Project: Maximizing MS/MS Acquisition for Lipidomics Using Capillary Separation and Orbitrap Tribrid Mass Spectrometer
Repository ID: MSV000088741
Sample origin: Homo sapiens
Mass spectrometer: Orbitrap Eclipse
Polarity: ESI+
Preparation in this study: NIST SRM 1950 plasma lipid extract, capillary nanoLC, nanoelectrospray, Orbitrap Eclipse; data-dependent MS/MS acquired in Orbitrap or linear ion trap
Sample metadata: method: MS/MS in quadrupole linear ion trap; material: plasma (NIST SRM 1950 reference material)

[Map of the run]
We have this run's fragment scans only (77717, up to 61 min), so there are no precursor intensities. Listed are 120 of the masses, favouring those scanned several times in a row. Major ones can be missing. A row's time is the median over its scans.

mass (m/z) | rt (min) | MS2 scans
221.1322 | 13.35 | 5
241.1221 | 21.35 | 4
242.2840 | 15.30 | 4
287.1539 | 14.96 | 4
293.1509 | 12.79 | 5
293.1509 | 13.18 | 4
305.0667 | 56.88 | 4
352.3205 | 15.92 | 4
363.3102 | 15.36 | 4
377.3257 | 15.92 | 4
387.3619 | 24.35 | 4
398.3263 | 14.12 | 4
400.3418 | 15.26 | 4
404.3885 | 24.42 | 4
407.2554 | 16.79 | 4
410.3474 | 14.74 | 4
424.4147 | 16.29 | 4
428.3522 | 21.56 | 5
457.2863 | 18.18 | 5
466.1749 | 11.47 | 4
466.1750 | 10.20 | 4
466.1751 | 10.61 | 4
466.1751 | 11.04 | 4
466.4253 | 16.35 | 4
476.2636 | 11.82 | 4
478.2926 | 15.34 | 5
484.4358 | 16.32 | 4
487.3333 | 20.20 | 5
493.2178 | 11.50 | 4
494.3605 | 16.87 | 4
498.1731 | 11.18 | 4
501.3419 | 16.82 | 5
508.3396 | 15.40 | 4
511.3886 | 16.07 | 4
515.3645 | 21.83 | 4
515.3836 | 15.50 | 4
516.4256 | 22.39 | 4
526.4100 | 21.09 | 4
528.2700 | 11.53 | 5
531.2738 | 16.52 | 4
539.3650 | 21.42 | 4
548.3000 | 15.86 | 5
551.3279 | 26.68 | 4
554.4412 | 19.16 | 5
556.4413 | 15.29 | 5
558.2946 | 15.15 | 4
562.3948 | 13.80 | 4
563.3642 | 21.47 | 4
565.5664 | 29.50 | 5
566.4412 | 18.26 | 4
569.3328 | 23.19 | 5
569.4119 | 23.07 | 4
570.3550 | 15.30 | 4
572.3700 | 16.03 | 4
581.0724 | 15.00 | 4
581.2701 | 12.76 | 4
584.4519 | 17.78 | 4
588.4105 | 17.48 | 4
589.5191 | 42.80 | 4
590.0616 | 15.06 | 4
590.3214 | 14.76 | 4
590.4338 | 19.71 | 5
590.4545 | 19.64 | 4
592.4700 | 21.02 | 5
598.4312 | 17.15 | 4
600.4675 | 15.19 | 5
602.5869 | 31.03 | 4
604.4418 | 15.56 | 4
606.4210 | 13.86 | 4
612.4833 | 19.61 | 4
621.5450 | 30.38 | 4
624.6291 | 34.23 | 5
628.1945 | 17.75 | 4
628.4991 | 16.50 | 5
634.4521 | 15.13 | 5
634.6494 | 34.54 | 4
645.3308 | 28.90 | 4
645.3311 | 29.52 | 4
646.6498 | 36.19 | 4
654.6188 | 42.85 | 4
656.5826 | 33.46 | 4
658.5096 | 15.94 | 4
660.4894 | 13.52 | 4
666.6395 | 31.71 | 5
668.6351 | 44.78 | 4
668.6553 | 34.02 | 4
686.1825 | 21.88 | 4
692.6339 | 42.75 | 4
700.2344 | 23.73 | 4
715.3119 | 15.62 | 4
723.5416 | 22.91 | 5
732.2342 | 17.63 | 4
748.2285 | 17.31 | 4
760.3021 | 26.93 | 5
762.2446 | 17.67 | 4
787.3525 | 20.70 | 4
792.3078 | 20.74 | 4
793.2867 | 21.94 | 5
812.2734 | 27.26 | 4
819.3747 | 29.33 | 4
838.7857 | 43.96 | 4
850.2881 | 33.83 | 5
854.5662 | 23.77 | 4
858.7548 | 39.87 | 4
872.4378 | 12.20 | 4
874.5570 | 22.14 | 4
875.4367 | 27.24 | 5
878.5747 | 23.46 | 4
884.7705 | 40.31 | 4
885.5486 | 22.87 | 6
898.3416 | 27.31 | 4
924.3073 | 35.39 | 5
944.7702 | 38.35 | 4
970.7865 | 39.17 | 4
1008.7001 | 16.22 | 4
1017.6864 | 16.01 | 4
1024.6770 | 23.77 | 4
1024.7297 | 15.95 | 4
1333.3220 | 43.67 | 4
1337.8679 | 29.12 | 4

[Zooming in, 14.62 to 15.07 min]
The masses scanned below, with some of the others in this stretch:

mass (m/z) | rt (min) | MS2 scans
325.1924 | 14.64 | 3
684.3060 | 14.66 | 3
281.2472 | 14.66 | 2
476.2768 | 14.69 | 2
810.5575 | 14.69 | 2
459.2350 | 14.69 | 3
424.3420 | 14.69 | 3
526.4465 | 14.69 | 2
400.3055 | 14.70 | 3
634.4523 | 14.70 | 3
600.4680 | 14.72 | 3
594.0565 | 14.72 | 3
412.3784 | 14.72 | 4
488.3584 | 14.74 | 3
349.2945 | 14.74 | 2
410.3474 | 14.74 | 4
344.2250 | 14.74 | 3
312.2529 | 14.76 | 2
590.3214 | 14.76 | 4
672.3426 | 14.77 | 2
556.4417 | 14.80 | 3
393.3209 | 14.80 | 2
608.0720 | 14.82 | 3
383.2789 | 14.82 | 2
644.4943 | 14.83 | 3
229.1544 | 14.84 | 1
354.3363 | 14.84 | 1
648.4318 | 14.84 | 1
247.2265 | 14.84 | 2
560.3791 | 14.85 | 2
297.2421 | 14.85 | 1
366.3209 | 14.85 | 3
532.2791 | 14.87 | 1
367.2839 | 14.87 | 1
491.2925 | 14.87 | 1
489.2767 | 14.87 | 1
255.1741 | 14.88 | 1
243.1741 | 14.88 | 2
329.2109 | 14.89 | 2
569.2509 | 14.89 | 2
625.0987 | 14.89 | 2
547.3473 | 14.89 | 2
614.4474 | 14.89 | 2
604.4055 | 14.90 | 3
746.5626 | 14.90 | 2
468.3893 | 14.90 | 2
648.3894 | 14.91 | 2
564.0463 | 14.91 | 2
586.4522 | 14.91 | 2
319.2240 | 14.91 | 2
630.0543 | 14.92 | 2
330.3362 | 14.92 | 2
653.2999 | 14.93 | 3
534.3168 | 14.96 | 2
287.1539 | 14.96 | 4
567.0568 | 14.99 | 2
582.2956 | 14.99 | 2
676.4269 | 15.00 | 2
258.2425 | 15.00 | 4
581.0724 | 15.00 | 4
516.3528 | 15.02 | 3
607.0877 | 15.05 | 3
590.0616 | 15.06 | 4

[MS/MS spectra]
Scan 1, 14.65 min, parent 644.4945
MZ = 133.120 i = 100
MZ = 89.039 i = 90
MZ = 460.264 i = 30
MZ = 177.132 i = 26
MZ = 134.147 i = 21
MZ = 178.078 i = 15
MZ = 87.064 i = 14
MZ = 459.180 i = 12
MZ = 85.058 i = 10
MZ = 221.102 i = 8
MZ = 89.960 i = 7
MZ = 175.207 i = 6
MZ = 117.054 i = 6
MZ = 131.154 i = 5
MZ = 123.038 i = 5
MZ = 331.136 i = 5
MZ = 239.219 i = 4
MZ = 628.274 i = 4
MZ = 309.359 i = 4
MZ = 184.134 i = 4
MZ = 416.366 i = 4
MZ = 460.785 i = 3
Formula: undetermined. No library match.

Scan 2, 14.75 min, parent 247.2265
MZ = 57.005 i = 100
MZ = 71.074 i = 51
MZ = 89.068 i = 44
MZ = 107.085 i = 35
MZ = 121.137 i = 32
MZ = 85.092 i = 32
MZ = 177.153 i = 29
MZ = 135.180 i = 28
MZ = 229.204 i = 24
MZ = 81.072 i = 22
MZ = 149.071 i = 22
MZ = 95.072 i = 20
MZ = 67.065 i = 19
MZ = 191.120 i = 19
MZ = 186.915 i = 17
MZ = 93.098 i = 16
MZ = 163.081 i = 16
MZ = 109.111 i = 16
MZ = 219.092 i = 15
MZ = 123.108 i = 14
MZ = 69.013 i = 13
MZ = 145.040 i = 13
Formula: undetermined. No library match.

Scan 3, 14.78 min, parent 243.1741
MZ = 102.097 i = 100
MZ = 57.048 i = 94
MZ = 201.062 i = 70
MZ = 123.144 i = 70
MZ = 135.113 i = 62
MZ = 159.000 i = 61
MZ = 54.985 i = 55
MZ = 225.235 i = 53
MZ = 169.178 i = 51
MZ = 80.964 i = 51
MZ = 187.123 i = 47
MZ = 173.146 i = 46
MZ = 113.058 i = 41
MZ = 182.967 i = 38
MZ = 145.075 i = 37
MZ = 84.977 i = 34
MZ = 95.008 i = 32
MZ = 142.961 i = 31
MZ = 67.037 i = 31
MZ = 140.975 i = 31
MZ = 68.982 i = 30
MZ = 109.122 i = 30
Formula: undetermined. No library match.

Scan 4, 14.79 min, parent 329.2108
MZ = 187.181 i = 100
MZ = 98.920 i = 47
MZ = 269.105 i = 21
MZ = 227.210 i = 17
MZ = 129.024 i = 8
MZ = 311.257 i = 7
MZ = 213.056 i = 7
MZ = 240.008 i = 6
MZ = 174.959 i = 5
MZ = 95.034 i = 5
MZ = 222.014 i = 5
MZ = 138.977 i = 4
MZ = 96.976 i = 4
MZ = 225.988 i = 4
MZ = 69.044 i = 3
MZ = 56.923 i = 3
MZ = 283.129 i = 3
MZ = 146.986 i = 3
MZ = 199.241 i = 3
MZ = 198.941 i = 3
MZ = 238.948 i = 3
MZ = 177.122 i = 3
Ion formula probably C21H29O3+. A better scan would help confirm this. Much of the strong signal is not assigned to this ion.

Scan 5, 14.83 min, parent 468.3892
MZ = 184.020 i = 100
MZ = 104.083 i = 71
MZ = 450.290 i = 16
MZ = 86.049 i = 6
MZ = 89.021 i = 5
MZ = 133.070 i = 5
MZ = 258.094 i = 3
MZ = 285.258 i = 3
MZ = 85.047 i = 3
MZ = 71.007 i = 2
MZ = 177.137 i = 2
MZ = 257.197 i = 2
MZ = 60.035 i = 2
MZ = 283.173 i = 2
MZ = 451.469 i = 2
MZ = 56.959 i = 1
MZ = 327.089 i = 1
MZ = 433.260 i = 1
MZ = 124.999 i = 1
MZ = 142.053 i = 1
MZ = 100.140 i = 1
Ion formula probably C24H54NO7+. A better scan would help confirm this. Much of the strong signal is not assigned to this ion.

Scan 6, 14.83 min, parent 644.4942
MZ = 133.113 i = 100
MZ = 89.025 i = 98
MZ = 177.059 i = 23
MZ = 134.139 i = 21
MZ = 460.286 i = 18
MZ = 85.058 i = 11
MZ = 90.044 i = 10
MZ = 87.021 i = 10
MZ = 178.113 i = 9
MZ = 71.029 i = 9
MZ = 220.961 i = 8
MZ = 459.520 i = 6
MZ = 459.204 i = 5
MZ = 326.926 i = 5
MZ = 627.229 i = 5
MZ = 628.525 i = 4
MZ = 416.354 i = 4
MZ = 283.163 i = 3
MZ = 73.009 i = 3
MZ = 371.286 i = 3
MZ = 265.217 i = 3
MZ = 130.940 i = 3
Ion formula C32H70NO11+; adduct and structure open. A better scan would help confirm this. Much of the strong signal is not assigned to this ion.

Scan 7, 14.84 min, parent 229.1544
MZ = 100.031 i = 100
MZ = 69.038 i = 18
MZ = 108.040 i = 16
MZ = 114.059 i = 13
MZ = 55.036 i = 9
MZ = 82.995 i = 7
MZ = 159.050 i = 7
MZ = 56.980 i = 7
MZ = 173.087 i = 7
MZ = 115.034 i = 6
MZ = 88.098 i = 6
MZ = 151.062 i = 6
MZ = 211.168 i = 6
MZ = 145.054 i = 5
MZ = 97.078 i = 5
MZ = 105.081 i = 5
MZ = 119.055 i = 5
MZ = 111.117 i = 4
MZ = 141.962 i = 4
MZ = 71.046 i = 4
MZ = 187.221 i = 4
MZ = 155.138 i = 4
Ion formula probably C11H21N2O3+. A better scan would help confirm this.
Peak formulas, by exact mass:
- 111.117: C8H15+ (loss of C3H6N2O3)

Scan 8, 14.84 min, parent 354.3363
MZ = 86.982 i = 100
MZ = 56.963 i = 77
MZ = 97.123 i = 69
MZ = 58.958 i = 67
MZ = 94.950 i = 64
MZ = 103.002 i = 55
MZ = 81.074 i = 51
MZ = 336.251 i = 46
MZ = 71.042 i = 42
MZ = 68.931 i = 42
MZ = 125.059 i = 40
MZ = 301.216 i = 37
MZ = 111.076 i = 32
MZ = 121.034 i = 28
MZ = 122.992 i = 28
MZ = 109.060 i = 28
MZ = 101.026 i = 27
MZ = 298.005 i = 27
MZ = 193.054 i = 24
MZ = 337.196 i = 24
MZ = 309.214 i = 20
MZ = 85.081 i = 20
Formula: undetermined. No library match.

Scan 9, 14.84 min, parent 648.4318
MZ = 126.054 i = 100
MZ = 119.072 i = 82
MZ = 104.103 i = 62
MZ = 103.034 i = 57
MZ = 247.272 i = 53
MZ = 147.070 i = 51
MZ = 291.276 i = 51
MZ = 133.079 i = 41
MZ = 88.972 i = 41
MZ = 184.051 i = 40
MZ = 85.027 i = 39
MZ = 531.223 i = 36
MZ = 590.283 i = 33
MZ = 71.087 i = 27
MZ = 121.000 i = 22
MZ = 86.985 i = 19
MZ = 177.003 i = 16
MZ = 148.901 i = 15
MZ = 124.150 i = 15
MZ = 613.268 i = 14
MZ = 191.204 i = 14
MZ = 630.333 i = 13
Ion formula probably C33H62NO11+. Much of the strong signal is not assigned to this ion.

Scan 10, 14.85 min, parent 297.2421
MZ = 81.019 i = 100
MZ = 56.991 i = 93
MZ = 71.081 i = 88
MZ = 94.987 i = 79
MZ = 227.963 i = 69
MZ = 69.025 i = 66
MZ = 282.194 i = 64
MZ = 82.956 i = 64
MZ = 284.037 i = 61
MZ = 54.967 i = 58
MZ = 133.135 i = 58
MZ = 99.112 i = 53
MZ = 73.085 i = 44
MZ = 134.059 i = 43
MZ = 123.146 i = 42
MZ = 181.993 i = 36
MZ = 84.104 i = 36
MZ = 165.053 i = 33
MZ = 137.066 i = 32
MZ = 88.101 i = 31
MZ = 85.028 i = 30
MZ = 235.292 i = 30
Formula: undetermined. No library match.

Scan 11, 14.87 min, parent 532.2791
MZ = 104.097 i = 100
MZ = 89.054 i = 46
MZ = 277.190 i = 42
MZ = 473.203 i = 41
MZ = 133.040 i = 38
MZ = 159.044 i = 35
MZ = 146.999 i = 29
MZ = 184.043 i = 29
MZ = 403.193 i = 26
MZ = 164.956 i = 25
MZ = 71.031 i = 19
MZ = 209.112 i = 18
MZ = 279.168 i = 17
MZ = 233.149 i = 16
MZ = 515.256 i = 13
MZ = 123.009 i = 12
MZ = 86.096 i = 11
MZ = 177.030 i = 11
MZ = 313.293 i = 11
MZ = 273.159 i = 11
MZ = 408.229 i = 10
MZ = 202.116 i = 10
Neutral losses: C3H9N to 473.203. Formula: undetermined. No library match.

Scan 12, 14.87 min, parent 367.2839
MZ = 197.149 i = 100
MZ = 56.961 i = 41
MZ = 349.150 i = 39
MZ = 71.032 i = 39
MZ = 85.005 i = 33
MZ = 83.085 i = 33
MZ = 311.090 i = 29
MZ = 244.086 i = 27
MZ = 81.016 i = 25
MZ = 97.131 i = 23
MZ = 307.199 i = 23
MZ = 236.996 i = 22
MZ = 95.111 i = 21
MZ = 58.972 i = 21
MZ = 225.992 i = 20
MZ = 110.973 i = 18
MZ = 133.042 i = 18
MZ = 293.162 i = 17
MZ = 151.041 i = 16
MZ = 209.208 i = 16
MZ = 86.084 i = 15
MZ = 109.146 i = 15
Ion formula probably C22H39O4+.

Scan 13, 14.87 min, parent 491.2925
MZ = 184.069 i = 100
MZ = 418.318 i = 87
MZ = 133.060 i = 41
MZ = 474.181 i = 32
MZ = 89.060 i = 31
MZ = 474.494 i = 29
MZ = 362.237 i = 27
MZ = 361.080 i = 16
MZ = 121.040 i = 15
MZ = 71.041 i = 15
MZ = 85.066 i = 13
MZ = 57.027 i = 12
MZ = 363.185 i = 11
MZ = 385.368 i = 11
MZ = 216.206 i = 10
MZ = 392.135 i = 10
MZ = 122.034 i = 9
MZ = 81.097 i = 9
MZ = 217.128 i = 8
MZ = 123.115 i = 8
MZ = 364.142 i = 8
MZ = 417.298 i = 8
Formula: undetermined. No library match.

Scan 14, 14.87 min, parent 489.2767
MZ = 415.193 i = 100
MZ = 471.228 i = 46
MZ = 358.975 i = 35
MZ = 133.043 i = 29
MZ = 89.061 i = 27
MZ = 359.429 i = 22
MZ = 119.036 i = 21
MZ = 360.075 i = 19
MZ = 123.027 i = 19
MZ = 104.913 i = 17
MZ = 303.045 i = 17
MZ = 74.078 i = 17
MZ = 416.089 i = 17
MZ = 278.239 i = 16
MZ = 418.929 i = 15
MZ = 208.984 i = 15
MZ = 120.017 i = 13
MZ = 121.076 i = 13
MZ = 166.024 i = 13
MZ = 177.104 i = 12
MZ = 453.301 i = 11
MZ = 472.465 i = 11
Formula: undetermined. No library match.

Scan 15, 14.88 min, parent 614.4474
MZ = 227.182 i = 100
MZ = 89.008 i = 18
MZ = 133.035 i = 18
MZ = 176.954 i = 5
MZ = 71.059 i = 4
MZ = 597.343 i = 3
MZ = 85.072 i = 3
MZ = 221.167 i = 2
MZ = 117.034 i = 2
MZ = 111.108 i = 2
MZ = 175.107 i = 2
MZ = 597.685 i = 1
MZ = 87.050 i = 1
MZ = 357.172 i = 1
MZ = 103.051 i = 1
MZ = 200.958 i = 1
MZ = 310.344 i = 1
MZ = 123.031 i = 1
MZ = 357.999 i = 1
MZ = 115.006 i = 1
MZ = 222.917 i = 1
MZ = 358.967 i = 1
Ion formula C30H64NO11+; adduct and structure open. A better scan would help confirm this. Much of the strong signal is not assigned to this ion.

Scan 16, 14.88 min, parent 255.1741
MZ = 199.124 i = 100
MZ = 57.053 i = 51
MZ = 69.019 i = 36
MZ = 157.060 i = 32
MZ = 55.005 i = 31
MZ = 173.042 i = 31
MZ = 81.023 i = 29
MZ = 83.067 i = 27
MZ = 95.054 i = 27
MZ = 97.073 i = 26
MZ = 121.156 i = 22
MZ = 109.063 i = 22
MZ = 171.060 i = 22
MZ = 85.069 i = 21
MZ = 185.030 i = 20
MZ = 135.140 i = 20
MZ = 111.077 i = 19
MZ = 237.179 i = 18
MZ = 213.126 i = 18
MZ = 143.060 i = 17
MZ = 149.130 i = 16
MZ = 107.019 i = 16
Neutral losses: C3H6 to 213.126. Formula: undetermined. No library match.

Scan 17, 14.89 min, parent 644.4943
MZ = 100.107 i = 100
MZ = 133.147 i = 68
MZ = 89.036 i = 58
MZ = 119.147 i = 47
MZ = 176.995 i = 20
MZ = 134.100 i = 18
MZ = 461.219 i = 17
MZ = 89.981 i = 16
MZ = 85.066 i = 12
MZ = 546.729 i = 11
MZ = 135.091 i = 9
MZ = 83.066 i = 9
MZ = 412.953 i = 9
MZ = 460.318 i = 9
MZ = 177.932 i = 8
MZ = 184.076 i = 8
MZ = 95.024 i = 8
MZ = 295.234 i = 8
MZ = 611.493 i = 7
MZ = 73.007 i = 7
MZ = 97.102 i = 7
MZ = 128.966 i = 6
Ion formula C32H70NO11+; adduct and structure open. A better scan would help confirm this. Much of the strong signal is not assigned to this ion.

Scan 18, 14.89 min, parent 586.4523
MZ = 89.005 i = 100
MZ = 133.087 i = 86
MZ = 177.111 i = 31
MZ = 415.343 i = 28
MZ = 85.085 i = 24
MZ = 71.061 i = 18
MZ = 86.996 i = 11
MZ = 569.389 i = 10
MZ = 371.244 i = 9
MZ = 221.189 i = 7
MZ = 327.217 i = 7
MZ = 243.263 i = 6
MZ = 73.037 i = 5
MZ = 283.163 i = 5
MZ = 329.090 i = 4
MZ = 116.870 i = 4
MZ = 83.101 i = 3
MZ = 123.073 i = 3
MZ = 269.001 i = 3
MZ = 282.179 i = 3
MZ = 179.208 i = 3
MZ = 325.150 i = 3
Ion formula probably C29H64NO10+.

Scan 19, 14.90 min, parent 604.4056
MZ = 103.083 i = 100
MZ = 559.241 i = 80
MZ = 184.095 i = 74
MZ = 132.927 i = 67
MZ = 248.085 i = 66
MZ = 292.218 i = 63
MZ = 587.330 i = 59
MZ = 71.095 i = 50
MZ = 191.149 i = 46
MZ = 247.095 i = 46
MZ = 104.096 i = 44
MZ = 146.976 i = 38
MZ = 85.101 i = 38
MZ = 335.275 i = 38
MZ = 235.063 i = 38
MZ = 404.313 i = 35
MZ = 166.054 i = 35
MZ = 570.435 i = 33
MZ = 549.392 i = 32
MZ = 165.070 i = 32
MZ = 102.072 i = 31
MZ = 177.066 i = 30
Formula: undetermined. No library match.

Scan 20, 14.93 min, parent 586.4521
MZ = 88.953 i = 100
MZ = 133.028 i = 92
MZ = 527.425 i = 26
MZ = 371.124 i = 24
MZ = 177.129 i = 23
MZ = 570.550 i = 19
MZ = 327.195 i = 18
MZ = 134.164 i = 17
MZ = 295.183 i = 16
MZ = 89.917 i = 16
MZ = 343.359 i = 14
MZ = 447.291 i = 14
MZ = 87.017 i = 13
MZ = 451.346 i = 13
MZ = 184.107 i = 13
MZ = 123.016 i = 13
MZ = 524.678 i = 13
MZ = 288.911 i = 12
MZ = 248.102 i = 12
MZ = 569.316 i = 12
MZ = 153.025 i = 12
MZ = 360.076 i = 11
Ion formula C29H64NO10+; adduct and structure open. A better scan would help confirm this. Much of the strong signal is not assigned to this ion.

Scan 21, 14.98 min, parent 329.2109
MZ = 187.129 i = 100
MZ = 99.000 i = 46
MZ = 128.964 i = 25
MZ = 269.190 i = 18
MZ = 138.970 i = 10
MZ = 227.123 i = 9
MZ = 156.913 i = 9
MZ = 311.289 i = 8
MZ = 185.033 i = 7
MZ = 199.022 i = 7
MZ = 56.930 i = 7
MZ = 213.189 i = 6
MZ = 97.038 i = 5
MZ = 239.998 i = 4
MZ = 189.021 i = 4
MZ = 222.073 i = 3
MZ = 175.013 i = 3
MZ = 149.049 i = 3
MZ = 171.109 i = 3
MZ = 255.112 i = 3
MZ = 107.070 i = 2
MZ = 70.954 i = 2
Ion formula probably C21H29O3+. A better scan would help confirm this. Much of the strong signal is not assigned to this ion.

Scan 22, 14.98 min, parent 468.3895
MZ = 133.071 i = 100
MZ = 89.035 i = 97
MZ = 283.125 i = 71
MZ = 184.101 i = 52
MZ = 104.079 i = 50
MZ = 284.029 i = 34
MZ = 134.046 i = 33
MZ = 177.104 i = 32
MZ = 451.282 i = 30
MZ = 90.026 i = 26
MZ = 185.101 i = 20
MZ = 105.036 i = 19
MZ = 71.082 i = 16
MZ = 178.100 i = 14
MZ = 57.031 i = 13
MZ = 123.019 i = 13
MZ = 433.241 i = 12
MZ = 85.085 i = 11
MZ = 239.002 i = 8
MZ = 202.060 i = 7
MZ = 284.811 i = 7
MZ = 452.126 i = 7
Ion formula probably C24H54NO7+. A better scan would help confirm this. Much of the strong signal is not assigned to this ion.

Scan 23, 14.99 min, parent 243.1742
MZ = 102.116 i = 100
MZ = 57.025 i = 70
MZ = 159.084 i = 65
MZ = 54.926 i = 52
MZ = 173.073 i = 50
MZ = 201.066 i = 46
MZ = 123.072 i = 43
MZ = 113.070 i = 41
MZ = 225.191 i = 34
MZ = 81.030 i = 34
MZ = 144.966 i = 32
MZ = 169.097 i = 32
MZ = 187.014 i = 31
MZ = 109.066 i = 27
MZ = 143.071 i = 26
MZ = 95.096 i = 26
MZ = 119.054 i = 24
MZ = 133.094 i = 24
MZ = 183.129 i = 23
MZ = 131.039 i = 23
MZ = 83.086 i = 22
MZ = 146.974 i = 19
Formula: undetermined. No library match.

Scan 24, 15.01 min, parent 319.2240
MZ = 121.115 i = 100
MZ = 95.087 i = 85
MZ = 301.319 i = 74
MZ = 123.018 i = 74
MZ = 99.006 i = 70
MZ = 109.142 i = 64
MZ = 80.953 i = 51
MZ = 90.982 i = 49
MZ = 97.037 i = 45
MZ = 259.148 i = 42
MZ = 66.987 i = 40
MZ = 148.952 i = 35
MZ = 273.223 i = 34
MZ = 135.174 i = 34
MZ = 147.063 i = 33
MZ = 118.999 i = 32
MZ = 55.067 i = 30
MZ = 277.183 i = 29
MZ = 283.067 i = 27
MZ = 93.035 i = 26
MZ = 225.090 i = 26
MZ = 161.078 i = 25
Formula: undetermined. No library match.

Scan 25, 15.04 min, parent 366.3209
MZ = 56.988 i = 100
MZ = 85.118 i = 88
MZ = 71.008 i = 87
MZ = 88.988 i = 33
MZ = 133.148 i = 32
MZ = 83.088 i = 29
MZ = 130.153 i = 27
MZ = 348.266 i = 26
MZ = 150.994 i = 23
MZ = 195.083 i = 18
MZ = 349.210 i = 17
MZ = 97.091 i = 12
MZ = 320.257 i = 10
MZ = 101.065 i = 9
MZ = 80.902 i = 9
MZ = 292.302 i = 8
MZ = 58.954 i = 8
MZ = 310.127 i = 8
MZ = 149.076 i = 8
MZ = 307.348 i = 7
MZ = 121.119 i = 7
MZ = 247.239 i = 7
Ion formula C19H44NO5+; adduct and structure open. A better scan would help confirm this. Much of the strong signal is not assigned to this ion.

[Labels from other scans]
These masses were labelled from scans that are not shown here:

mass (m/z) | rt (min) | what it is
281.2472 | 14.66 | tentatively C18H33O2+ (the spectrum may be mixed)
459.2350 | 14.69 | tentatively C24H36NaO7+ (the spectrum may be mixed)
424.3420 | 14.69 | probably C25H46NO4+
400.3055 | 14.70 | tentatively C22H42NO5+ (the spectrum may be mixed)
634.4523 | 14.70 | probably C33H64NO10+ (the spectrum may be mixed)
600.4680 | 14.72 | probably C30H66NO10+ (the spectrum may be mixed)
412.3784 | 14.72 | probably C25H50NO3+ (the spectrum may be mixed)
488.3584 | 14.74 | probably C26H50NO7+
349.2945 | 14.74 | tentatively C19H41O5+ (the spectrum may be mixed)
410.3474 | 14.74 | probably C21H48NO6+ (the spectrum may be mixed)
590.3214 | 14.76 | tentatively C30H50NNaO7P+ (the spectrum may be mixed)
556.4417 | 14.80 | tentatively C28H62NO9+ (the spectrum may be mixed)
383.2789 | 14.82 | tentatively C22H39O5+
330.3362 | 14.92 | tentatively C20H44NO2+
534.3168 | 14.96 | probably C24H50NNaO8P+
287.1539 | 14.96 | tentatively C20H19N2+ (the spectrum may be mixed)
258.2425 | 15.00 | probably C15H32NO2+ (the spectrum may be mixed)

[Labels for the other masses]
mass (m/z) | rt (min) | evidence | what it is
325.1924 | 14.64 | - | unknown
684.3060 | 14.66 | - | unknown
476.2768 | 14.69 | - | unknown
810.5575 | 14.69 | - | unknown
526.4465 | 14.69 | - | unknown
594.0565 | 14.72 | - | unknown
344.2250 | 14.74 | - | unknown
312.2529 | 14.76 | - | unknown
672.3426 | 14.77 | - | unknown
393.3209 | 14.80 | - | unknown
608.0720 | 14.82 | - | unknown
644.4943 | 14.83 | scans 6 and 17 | probably C32H70NO11+ (the spectrum may be mixed)
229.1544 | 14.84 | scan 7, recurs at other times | tentatively C11H21N2O3+ (perhaps background, or a peak's tail)
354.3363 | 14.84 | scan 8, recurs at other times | unknown (perhaps background, or a peak's tail)
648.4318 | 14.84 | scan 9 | tentatively C33H62NO11+ (the spectrum may be mixed)
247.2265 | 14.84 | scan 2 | unknown
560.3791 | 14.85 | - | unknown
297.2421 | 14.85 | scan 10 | unknown
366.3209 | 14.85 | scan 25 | probably C19H44NO5+ (the spectrum may be mixed)
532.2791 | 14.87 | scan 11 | unknown
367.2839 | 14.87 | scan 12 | tentatively C22H39O4+
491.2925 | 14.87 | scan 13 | unknown
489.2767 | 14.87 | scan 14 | unknown
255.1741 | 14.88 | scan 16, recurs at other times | unknown (perhaps background, or a peak's tail)
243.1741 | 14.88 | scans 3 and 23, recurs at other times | unknown (perhaps background, or a peak's tail)
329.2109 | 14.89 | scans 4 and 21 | tentatively C21H29O3+ (the spectrum may be mixed)
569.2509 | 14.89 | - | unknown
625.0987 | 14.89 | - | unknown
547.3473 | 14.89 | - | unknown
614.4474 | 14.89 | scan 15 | probably C30H64NO11+ (the spectrum may be mixed)
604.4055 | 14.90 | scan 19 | unknown
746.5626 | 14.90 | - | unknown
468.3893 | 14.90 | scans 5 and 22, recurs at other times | tentatively C24H54NO7+ (the spectrum may be mixed) (perhaps background, or a peak's tail)
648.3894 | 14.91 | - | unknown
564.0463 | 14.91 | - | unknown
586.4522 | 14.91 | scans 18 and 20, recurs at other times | tentatively C29H64NO10+ (perhaps background, or a peak's tail)
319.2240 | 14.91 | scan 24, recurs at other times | unknown (perhaps background, or a peak's tail)
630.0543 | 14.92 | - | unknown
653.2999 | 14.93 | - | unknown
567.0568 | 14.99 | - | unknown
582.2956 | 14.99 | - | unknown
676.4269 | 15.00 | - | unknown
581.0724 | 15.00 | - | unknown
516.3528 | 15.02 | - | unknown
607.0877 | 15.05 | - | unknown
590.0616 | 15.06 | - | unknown